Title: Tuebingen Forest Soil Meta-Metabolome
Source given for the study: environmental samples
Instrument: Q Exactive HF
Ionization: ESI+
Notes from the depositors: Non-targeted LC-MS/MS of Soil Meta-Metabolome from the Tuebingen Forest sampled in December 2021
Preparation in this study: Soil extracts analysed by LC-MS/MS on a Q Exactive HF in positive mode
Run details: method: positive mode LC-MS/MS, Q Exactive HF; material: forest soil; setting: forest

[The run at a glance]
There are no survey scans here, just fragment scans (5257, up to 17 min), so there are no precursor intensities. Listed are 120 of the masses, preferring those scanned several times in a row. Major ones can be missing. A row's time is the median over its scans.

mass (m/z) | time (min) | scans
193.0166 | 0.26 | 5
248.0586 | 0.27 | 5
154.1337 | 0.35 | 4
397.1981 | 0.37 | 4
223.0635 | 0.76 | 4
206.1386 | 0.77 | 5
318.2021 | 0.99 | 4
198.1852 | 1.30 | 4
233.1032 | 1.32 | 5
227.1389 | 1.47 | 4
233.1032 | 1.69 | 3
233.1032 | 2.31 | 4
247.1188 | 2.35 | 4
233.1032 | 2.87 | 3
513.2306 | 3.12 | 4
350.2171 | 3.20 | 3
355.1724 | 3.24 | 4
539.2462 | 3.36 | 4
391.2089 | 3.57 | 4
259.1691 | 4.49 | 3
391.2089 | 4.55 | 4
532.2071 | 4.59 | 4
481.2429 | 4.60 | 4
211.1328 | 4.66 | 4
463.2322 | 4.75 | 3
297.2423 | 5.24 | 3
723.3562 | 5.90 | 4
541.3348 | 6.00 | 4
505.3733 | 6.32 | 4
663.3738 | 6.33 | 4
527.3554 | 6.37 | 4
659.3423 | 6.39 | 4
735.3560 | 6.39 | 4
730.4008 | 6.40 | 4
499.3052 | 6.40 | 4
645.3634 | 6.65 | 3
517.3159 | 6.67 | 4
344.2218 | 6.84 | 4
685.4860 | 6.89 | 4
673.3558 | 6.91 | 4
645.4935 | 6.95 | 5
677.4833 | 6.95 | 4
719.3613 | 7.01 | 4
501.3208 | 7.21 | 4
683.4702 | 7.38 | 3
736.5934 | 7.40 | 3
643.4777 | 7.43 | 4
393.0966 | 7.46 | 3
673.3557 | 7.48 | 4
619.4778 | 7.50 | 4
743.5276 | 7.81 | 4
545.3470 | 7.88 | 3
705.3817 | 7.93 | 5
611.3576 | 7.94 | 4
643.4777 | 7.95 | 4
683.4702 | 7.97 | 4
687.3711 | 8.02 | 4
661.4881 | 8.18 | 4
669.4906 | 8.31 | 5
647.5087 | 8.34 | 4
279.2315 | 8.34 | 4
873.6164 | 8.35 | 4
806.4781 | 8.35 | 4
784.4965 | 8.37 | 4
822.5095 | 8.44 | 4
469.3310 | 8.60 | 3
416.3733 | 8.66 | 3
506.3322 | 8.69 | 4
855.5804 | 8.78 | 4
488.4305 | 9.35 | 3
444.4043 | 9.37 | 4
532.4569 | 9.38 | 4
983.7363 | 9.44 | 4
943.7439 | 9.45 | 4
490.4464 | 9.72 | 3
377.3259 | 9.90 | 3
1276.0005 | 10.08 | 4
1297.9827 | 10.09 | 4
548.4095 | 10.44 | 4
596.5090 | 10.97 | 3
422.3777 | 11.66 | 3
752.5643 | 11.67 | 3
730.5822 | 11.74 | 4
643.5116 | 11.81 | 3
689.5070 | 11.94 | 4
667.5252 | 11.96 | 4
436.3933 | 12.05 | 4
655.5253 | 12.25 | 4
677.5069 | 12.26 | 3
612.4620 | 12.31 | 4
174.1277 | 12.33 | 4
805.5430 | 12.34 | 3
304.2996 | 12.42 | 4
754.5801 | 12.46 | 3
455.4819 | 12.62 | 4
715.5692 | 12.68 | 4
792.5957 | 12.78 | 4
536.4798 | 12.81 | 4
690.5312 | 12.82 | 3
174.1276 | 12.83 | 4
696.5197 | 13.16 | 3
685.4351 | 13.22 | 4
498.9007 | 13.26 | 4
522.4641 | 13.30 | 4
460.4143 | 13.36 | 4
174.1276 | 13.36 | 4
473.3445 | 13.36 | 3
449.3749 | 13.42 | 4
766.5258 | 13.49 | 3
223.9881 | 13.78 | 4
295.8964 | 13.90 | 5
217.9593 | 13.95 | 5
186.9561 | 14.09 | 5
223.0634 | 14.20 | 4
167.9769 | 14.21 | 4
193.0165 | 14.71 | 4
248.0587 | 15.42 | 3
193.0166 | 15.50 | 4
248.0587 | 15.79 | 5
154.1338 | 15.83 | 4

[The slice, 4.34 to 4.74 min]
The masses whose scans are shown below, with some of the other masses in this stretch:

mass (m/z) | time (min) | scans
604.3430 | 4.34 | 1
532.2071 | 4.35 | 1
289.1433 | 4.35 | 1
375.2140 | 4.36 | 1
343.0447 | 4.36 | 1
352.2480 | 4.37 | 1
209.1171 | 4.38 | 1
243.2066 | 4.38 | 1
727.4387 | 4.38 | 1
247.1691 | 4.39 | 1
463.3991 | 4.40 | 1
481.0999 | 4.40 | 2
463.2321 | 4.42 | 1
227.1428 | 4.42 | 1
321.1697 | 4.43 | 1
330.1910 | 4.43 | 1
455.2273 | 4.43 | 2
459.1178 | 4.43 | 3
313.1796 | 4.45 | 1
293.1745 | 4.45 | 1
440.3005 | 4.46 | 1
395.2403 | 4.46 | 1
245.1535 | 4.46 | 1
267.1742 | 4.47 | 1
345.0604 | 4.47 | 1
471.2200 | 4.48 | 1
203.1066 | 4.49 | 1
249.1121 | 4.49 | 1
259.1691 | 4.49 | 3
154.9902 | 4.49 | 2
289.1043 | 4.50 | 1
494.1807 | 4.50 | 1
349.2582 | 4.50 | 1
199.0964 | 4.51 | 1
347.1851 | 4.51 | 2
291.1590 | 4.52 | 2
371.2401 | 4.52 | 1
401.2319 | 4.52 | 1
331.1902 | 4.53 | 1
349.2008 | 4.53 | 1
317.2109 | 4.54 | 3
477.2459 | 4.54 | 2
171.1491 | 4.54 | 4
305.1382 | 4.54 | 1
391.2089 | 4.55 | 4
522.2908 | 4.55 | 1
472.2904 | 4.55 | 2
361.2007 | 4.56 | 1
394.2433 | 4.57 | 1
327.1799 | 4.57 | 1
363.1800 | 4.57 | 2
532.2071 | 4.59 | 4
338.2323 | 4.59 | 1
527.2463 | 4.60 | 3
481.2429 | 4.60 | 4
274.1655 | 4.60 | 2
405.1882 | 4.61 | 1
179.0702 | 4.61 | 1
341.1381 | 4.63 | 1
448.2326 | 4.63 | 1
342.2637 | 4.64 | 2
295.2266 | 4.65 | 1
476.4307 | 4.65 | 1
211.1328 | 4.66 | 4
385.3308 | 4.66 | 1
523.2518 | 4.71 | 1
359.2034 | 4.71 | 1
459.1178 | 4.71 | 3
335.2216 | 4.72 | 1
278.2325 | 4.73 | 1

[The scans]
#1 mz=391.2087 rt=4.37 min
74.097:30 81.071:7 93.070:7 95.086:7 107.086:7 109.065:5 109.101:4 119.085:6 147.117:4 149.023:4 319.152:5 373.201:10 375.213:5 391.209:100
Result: Ion C20H32NaO6+, likely [M+Na]+ of C20H32O6; structure open. Estimated probability 0.99.
Annotated peaks: 81.071 = C6H9+; 93.070 = C7H9+; 95.086 = C7H11+; 107.086 = C8H11+; 109.065 = C7H9O+; 109.101 = C8H13+; 119.085 = C9H11+; 149.023 = C8H5O3+; 319.152 = C16H24NaO5+ (C4H8O lost); 391.209 = precursor

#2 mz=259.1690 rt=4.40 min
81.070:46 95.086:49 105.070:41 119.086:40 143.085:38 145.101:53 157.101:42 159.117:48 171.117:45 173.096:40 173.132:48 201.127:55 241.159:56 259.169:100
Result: The ion is C17H23O2+. Estimated probability 0.98.
Annotated peaks: 81.070 = C6H9+; 95.086 = C7H11+; 105.070 = C8H9+; 119.086 = C9H11+; 143.085 = C11H11+; 157.101 = C12H13+; 171.117 = C13H15+ (C4H8O2 lost); 173.096 = C12H13O+ (C5H10O lost); 173.132 = C13H17+ (C4H6O2 lost); 201.127 = C14H17O+ (C3H6O lost); 241.159 = C17H21O+ (H2O lost); 259.169 = precursor

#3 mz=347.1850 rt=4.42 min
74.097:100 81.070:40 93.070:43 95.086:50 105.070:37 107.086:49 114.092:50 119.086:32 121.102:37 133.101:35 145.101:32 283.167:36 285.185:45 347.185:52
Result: The ion is C20H27O5+. Estimated probability 1.00.
Annotated peaks: 81.070 = C6H9+; 93.070 = C7H9+; 95.086 = C7H11+; 105.070 = C8H9+; 107.086 = C8H11+; 119.086 = C9H11+; 285.185 = C19H25O2+ (CH2O3 lost); 347.185 = precursor

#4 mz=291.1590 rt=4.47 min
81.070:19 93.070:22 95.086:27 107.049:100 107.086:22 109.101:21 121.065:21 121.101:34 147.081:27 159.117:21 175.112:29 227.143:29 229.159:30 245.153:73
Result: The ion is C17H23O4+. Estimated probability 0.99.
Annotated peaks: 81.070 = C6H9+; 93.070 = C7H9+; 95.086 = C7H11+; 107.049 = C7H7O+; 107.086 = C8H11+; 109.101 = C8H13+; 121.065 = C8H9O+; 147.081 = C10H11O+; 175.112 = C12H15O+; 227.143 = C16H19O+ (CH2O2 + H2O lost); 229.159 = C16H21O+ (CH2O3 lost); 245.153 = C16H21O2+ (CH2O2 lost)

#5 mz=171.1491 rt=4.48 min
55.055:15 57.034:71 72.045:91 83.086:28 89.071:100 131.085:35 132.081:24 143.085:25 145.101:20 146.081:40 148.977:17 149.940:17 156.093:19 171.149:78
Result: Ion C9H19N2O+, likely [M+H]+ of C9H18N2O; structure open. Estimated probability 0.79.
Annotated peaks: 55.055 = C4H7+; 57.034 = C3H5O+; 72.045 = C3H6NO+ (C6H13N lost); 83.086 = C6H11+ (C3H8N2O lost); 89.071 = C3H9N2O+ (C6H10 lost); 171.149 = precursor

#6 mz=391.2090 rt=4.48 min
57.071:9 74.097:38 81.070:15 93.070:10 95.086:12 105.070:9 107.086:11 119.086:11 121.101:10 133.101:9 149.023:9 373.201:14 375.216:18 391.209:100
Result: Ion C20H32NaO6+, likely [M+Na]+ of C20H32O6; structure open. Estimated probability 0.99.
Annotated peaks: 57.071 = C4H9+; 81.070 = C6H9+; 93.070 = C7H9+; 95.086 = C7H11+; 105.070 = C8H9+; 107.086 = C8H11+; 119.086 = C9H11+; 149.023 = C8H5O3+; 391.209 = precursor

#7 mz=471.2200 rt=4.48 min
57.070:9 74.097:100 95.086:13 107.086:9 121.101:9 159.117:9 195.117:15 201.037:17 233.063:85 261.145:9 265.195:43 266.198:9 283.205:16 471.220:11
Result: Low-mass fragments fit 107.086 C8H11+, 95.086 C7H11+.

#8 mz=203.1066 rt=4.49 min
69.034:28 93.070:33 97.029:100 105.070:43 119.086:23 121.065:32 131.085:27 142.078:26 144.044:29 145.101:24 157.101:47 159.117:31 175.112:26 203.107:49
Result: The ion is C13H15O2+. Estimated probability 0.99.
Annotated peaks: 69.034 = C4H5O+; 93.070 = C7H9+; 97.029 = C5H5O2+; 105.070 = C8H9+ (C5H6O2 lost); 119.086 = C9H11+ (C4H4O2 lost); 121.065 = C8H9O+ (C5H6O lost); 142.078 = C11H10+•; 157.101 = C12H13+ (CH2O2 lost); 175.112 = C12H15O+ (CO lost); 203.107 = precursor

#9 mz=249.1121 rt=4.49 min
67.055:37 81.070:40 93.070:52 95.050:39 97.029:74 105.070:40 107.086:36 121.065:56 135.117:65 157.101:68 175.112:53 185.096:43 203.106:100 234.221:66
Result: Ion C14H17O4+, likely [M+H]+ of C14H16O4; structure open. Estimated probability 0.84.
Possible structures for C14H16O4 [M+H]+ (probability): Mycorradicin, CC(C=CC(=O)O)=CC=CC=C(C)C=CC(=O)O: 0.19; CC1=CC(OC=C2C(=O)CC3CCCC23)OC1=O: 0.10; none of these: 0.71
Annotated peaks: 67.055 = C5H7+; 81.070 = C6H9+; 93.070 = C7H9+; 95.050 = C6H7O+; 97.029 = C5H5O2+; 105.070 = C8H9+; 107.086 = C8H11+; 121.065 = C8H9O+; 157.101 = C12H13+ (C2H4O4 lost); 175.112 = C12H15O+ (C2H2O3 lost); 185.096 = C13H13O+ (CH2O2 + H2O lost); 203.106 = C13H15O2+ (CH2O2 lost)

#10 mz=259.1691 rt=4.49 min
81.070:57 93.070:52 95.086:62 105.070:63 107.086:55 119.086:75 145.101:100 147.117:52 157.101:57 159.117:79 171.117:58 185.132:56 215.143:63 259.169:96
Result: The ion is C17H23O2+. Estimated probability 0.99.
Annotated peaks: 81.070 = C6H9+; 93.070 = C7H9+; 95.086 = C7H11+; 105.070 = C8H9+; 107.086 = C8H11+; 119.086 = C9H11+; 157.101 = C12H13+; 171.117 = C13H15+ (C4H8O2 lost); 185.132 = C14H17+ (C3H6O2 lost); 215.143 = C15H19O+ (C2H4O lost); 259.169 = precursor

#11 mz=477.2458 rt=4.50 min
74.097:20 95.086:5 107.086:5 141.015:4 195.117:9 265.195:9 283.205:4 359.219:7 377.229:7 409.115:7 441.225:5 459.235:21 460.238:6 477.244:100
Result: Ion formula probably C24H38NaO8+. Estimated probability 0.51.
Annotated peaks: 95.086 = C7H11+; 107.086 = C8H11+; 141.015 = C4H6NaO4+; 195.117 = C15H15+; 283.205 = C20H27O+; 359.219 = C20H32NaO4+; 377.229 = C20H34NaO5+; 459.235 = C24H36NaO7+ (H2O lost); 477.244 = precursor

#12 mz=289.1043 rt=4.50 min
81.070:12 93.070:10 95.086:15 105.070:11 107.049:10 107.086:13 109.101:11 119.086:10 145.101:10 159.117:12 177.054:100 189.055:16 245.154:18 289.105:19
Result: The ion is C14H18NaO5+. This ion alone may not settle the call. Estimated probability 0.96.
Annotated peaks: 81.070 = C6H9+; 93.070 = C7H9+; 95.086 = C7H11+; 105.070 = C8H9+; 107.049 = C7H7O+; 107.086 = C8H11+; 109.101 = C8H13+; 119.086 = C9H11+; 177.054 = C10H9O3+; 189.055 = C11H9O3+; 289.105 = precursor

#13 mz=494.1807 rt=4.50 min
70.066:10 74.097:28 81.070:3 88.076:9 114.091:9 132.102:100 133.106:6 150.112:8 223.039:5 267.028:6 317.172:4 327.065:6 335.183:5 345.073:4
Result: Low-mass fragments fit 150.112 C6H16NO3+, 132.102 C6H14NO2+, 114.091 C6H12NO+, 88.076 C4H10NO+.

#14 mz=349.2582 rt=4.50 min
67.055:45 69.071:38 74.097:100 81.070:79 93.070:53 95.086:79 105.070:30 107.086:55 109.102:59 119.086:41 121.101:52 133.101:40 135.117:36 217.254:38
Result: Ion formula probably C18H37O6+. Estimated probability 0.59.
Possible structures for C18H36O6 [M+H]+ (probability): 9,10,12,13-Tetrahydroxyoctadecanoic acid, CCCCCC(O)C(O)CC(O)C(O)CCCCCCCC(=O)O: 0.14; Tetrasclerol E, CCCC(O)C(O)CCC(O)C(O)CCCCCCCCC(=O)O: 0.04; none of these: 0.82
Annotated peaks: 67.055 = C5H7+; 69.071 = C5H9+; 81.070 = C6H9+; 93.070 = C7H9+; 95.086 = C7H11+; 105.070 = C8H9+; 107.086 = C8H11+; 109.102 = C8H13+; 119.086 = C9H11+

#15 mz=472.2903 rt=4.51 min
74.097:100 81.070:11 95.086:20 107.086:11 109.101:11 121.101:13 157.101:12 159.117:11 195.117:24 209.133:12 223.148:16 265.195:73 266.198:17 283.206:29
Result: Ion formula probably C24H42NO8+. Estimated probability 0.58.
Annotated peaks: 74.097 = C4H12N+; 81.070 = C6H9+; 95.086 = C7H11+; 107.086 = C8H11+; 109.101 = C8H13+; 157.101 = C12H13+; 195.117 = C15H15+; 209.133 = C16H17+; 223.148 = C17H19+

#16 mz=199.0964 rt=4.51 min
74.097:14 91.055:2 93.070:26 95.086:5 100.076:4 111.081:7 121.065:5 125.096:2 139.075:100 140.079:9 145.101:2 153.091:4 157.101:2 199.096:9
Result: Ion C10H15O4+, likely [M+H]+ of C10H14O4; structure open. Estimated probability 0.72.
Annotated peaks: 93.070 = C7H9+; 95.086 = C7H11+; 111.081 = C7H11O+ (C3H4O3 lost); 121.065 = C8H9O+ (C2H6O3 lost); 139.075 = C8H11O2+ (C2H4O2 lost); 199.096 = precursor

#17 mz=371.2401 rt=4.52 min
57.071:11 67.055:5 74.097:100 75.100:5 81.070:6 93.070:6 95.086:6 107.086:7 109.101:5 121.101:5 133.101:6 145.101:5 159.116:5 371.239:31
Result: Low-mass fragments fit 95.086 C7H11+, 93.070 C7H9+, 81.070 C6H9+, 74.097 C4H12N+.

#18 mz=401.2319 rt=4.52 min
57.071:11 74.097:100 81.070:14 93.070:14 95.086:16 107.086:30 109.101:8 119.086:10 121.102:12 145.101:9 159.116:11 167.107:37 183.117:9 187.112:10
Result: The ion is C24H33O5+. Estimated probability 1.00.
Annotated peaks: 57.071 = C4H9+; 81.070 = C6H9+; 93.070 = C7H9+; 95.086 = C7H11+; 107.086 = C8H11+; 109.101 = C8H13+; 119.086 = C9H11+; 167.107 = C10H15O2+; 183.117 = C14H15+; 187.112 = C13H15O+

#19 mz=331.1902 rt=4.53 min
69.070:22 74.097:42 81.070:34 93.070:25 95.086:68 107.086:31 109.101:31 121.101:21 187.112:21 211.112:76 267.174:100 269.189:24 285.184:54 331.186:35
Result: Ion C20H27O4+, likely [M+H]+ of C20H26O4; structure open. Estimated probability 0.82.
Possible structures for C20H26O4 [M+H]+ (probability): 15-Hydroxy-7-oxodehydroabietic acid, CC(C)(O)c1ccc2c(c1)C(=O)CC1C(C)(C(=O)O)CCCC21C: 0.34; C=C1C(=O)C23CCC4C(C)(C(=O)O)CCCC4(C)C2=CCC1(O)C3: 0.09; C=C(CO)c1ccc2c(c1)C(O)CC1C(C)(C(=O)O)CCCC21C: 0.07; C=C1C(=O)C23CC1CC=C2C1(C)CCCC(C)(C(=O)O)C1C(O)C3: 0.04; none of these: 0.46
Annotated peaks: 69.070 = C5H9+; 81.070 = C6H9+; 93.070 = C7H9+; 95.086 = C7H11+; 107.086 = C8H11+; 109.101 = C8H13+; 187.112 = C13H15O+; 211.112 = C15H15O+; 267.174 = C19H23O+ (CH2O2 + H2O lost); 285.184 = C19H25O2+ (CH2O2 lost)

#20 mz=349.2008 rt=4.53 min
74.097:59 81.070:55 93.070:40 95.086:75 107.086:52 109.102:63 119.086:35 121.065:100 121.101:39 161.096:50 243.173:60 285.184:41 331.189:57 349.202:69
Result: Ion C20H29O5+, likely [M+H]+ of C20H28O5; structure open. Estimated probability 0.90.
Annotated peaks: 81.070 = C6H9+; 93.070 = C7H9+; 95.086 = C7H11+; 107.086 = C8H11+; 109.102 = C8H13+; 119.086 = C9H11+; 121.065 = C8H9O+; 161.096 = C11H13O+; 285.184 = C19H25O2+ (CH2O2 + H2O lost); 349.202 = precursor

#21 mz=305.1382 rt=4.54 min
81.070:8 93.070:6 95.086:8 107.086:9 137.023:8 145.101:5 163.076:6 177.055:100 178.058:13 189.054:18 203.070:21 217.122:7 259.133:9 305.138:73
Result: Ion C17H21O5+, likely [M+H]+ of C17H20O5; structure open. Estimated probability 0.95. Class: Prenol lipids.
Possible structures for C17H20O5 [M+H]+ (probability): CC1(C(=O)O)CCCC2(C)c3cc(O)c(O)cc3C(=O)CC12 (in silico): 0.09; CC1(C(=O)O)CCCC2(C)c3ccc(O)c(O)c3C(=O)CC12 (in silico): 0.06; none of these: 0.85
Annotated peaks: 81.070 = C6H9+; 93.070 = C7H9+; 95.086 = C7H11+; 107.086 = C8H11+; 137.023 = C7H5O3+; 163.076 = C10H11O2+; 177.055 = C10H9O3+; 189.054 = C11H9O3+; 203.070 = C12H11O3+; 217.122 = C14H17O2+ (C3H4O3 lost); 259.133 = C16H19O3+ (CH2O2 lost); 305.138 = precursor

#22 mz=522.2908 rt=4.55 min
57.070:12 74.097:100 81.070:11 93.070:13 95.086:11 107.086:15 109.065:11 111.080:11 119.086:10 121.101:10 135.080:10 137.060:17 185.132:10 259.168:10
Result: Low-mass fragments fit 135.080 C9H11O+, 119.086 C9H11+, 111.080 C7H11O+, 109.065 C7H9O+, 107.086 C8H11+, 95.086 C7H11+, 93.070 C7H9+, 81.070 C6H9+, 74.097 C4H12N+.

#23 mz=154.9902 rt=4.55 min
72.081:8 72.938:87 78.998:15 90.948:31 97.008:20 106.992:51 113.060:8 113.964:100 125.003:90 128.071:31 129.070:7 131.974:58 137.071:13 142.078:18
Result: Likely iron adduct ion: FeC4H7N2O+. Estimated probability 0.90.

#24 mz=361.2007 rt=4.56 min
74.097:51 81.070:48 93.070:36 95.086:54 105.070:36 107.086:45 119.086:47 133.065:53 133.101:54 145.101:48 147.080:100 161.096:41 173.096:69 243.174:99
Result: Ion C21H29O5+, likely [M+H]+ of C21H28O5; structure open. Estimated probability 0.95.
Annotated peaks: 81.070 = C6H9+; 93.070 = C7H9+; 95.086 = C7H11+; 105.070 = C8H9+; 107.086 = C8H11+; 119.086 = C9H11+; 133.065 = C9H9O+; 147.080 = C10H11O+; 161.096 = C11H13O+; 173.096 = C12H13O+; 243.174 = C17H23O+

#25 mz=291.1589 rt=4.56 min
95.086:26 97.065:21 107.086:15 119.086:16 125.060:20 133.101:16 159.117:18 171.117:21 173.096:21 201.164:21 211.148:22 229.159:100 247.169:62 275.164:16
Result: The ion is C17H23O4+. Estimated probability 0.93.
Annotated peaks: 95.086 = C7H11+; 97.065 = C6H9O+; 107.086 = C8H11+; 119.086 = C9H11+; 125.060 = C7H9O2+; 171.117 = C13H15+; 173.096 = C12H13O+; 201.164 = C15H21+ (C2H2O4 lost); 211.148 = C16H19+ (CH4O4 lost); 229.159 = C16H21O+ (CH2O3 lost); 247.169 = C16H23O2+ (CO2 lost)

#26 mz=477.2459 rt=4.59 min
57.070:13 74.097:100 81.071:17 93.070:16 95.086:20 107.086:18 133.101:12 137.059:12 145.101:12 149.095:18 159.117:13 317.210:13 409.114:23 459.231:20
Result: Low-mass fragments fit 107.086 C8H11+, 95.086 C7H11+, 93.070 C7H9+, 57.070 C4H9+.

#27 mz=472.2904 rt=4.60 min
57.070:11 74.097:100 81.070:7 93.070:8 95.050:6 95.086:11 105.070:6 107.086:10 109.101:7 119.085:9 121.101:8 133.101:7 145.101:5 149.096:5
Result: Ion formula probably C24H42NO8+. Estimated probability 0.61.
Annotated peaks: 57.070 = C4H9+; 74.097 = C4H12N+; 81.070 = C6H9+; 93.070 = C7H9+; 95.050 = C6H7O+; 95.086 = C7H11+; 105.070 = C8H9+; 107.086 = C8H11+; 109.101 = C8H13+; 119.085 = C9H11+; 149.096 = C10H13O+

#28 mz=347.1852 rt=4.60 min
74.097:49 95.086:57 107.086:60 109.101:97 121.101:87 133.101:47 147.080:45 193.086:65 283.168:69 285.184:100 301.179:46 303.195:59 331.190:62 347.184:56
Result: The ion is C20H27O5+. Estimated probability 1.00.
Annotated peaks: 95.086 = C7H11+; 107.086 = C8H11+; 109.101 = C8H13+; 147.080 = C10H11O+; 193.086 = C11H13O3+; 347.184 = precursor

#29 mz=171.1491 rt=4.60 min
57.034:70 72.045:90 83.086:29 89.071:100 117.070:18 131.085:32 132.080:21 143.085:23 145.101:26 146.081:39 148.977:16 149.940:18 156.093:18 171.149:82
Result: Ion C9H19N2O+, likely [M+H]+ of C9H18N2O; structure open. Estimated probability 0.79.
Annotated peaks: 57.034 = C3H5O+; 72.045 = C3H6NO+ (C6H13N lost); 83.086 = C6H11+ (C3H8N2O lost); 89.071 = C3H9N2O+ (C6H10 lost); 171.149 = precursor

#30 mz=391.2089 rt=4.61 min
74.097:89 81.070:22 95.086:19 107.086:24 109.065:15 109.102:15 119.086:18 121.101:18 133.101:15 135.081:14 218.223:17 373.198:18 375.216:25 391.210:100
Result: Ion C20H32NaO6+, likely [M+Na]+ of C20H32O6; structure open. Estimated probability 0.98.
Annotated peaks: 81.070 = C6H9+; 95.086 = C7H11+; 107.086 = C8H11+; 109.065 = C7H9O+; 109.102 = C8H13+; 119.086 = C9H11+; 135.081 = C9H11O+; 373.198 = C20H30NaO5+ (H2O lost); 391.210 = precursor

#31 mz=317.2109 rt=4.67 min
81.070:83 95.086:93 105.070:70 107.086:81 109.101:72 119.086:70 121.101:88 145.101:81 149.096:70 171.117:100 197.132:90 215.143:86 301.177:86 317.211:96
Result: Ion C20H29O3+, likely [M+H]+ of C20H28O3; structure open. Estimated probability 0.88. Class: Prenol lipids.
Possible structures for C20H28O3 [M+H]+ (probability): C=CC1(C)CC2CCC3C(C)(C(=O)O)CCCC3(C)C2=CC1=O: 0.47; 12-hydroxy-kaura-9(11),16-dien-18-oic acid, C=C1CC23CCC4C(C)(C(=O)O)CCCC4(C)C2=CC(O)C1C3: 0.09; CC1(C(=O)O)CCCC2(C)C3=CCC4CC3(C=C4CO)CCC12: 0.08; CC(C)c1ccc2c(c1)C(O)CC1C(C)(C(=O)O)CCCC21C: 0.06; C=C1CC23CC1CC=C2C1(C)CCCC(C)(C(=O)O)C1CC3O: 0.04; none of these: 0.26
Annotated peaks: 81.070 = C6H9+; 95.086 = C7H11+; 105.070 = C8H9+; 107.086 = C8H11+; 109.101 = C8H13+; 119.086 = C9H11+; 149.096 = C10H13O+; 171.117 = C13H15+; 197.132 = C15H17+; 215.143 = C15H19O+; 317.211 = precursor

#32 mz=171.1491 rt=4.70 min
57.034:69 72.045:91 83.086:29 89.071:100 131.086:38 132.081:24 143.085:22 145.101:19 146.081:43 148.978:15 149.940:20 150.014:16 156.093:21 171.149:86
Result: Ion C9H19N2O+, likely [M+H]+ of C9H18N2O; structure open. Estimated probability 0.79.
Annotated peaks: 57.034 = C3H5O+; 72.045 = C3H6NO+ (C6H13N lost); 83.086 = C6H11+ (C3H8N2O lost); 89.071 = C3H9N2O+ (C6H10 lost); 171.149 = precursor

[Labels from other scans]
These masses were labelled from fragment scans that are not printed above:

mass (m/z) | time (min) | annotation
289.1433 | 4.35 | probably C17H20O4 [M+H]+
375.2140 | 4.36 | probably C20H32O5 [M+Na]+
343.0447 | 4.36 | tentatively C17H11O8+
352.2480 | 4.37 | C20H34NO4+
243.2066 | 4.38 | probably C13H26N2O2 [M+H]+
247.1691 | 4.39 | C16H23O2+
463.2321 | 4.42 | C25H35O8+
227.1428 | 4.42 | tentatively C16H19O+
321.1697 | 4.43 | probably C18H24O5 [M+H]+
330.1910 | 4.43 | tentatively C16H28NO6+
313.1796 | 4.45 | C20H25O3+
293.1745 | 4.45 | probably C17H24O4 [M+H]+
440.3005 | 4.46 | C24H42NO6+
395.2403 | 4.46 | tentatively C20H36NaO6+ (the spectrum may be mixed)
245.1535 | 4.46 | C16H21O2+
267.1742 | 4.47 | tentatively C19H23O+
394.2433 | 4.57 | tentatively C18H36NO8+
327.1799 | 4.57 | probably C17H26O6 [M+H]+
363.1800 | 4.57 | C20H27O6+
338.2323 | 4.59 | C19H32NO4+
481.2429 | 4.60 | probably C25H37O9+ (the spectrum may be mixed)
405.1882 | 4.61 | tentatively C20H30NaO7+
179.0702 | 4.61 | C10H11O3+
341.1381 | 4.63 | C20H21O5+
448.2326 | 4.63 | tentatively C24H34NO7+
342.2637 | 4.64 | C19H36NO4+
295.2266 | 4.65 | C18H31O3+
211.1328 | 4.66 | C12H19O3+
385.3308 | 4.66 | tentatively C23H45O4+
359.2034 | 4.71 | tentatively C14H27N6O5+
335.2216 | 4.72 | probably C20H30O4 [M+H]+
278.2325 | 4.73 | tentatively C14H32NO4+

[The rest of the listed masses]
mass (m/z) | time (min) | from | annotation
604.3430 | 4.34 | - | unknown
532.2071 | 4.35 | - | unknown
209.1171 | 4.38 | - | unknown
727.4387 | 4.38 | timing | probably [2M+Na]+ of the molecule that gives 375.2140 (C20H32O5)
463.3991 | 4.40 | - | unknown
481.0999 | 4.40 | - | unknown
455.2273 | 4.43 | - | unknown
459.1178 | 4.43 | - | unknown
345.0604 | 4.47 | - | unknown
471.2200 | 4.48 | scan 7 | unknown
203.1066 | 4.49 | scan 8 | C13H15O2+
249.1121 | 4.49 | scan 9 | probably C14H16O4 [M+H]+
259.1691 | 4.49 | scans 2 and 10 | C17H23O2+
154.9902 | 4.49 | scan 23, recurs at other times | probably an iron adduct ion (perhaps background, or a peak's tail)
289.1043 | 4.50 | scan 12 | probably C14H18NaO5+
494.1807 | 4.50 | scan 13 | unknown
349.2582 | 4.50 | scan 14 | tentatively C18H37O6+
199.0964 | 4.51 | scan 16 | probably C10H14O4 [M+H]+
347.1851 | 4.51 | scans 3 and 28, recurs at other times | C20H27O5+ (perhaps background, or a peak's tail)
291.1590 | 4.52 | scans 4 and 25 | C17H23O4+
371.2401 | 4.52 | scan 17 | unknown
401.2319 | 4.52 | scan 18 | C24H33O5+
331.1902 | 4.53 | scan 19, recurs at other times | probably C20H26O4 [M+H]+ (perhaps background, or a peak's tail)
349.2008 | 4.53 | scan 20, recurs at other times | probably C20H28O5 [M+H]+ (perhaps background, or a peak's tail)
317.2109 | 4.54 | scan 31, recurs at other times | probably C20H28O3 [M+H]+ (perhaps background, or a peak's tail)
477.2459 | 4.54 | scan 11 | tentatively C24H38NaO8+
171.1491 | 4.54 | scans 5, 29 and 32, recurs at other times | probably C9H18N2O [M+H]+ (perhaps background, or a peak's tail)
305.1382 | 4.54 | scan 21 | probably C17H20O5 [M+H]+
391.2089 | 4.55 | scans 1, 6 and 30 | probably C20H32O6 [M+Na]+
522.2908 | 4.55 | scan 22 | unknown
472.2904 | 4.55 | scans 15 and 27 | tentatively C24H42NO8+
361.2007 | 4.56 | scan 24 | probably C21H28O5 [M+H]+
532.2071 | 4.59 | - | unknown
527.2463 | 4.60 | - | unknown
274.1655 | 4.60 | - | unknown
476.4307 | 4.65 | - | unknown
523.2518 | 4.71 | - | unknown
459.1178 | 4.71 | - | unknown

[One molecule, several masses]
- At 4.36 min, 2 masses probably come from one molecule, C20H32O5: 375.2140 [M+Na]+ and 727.4387 [2M+Na]+.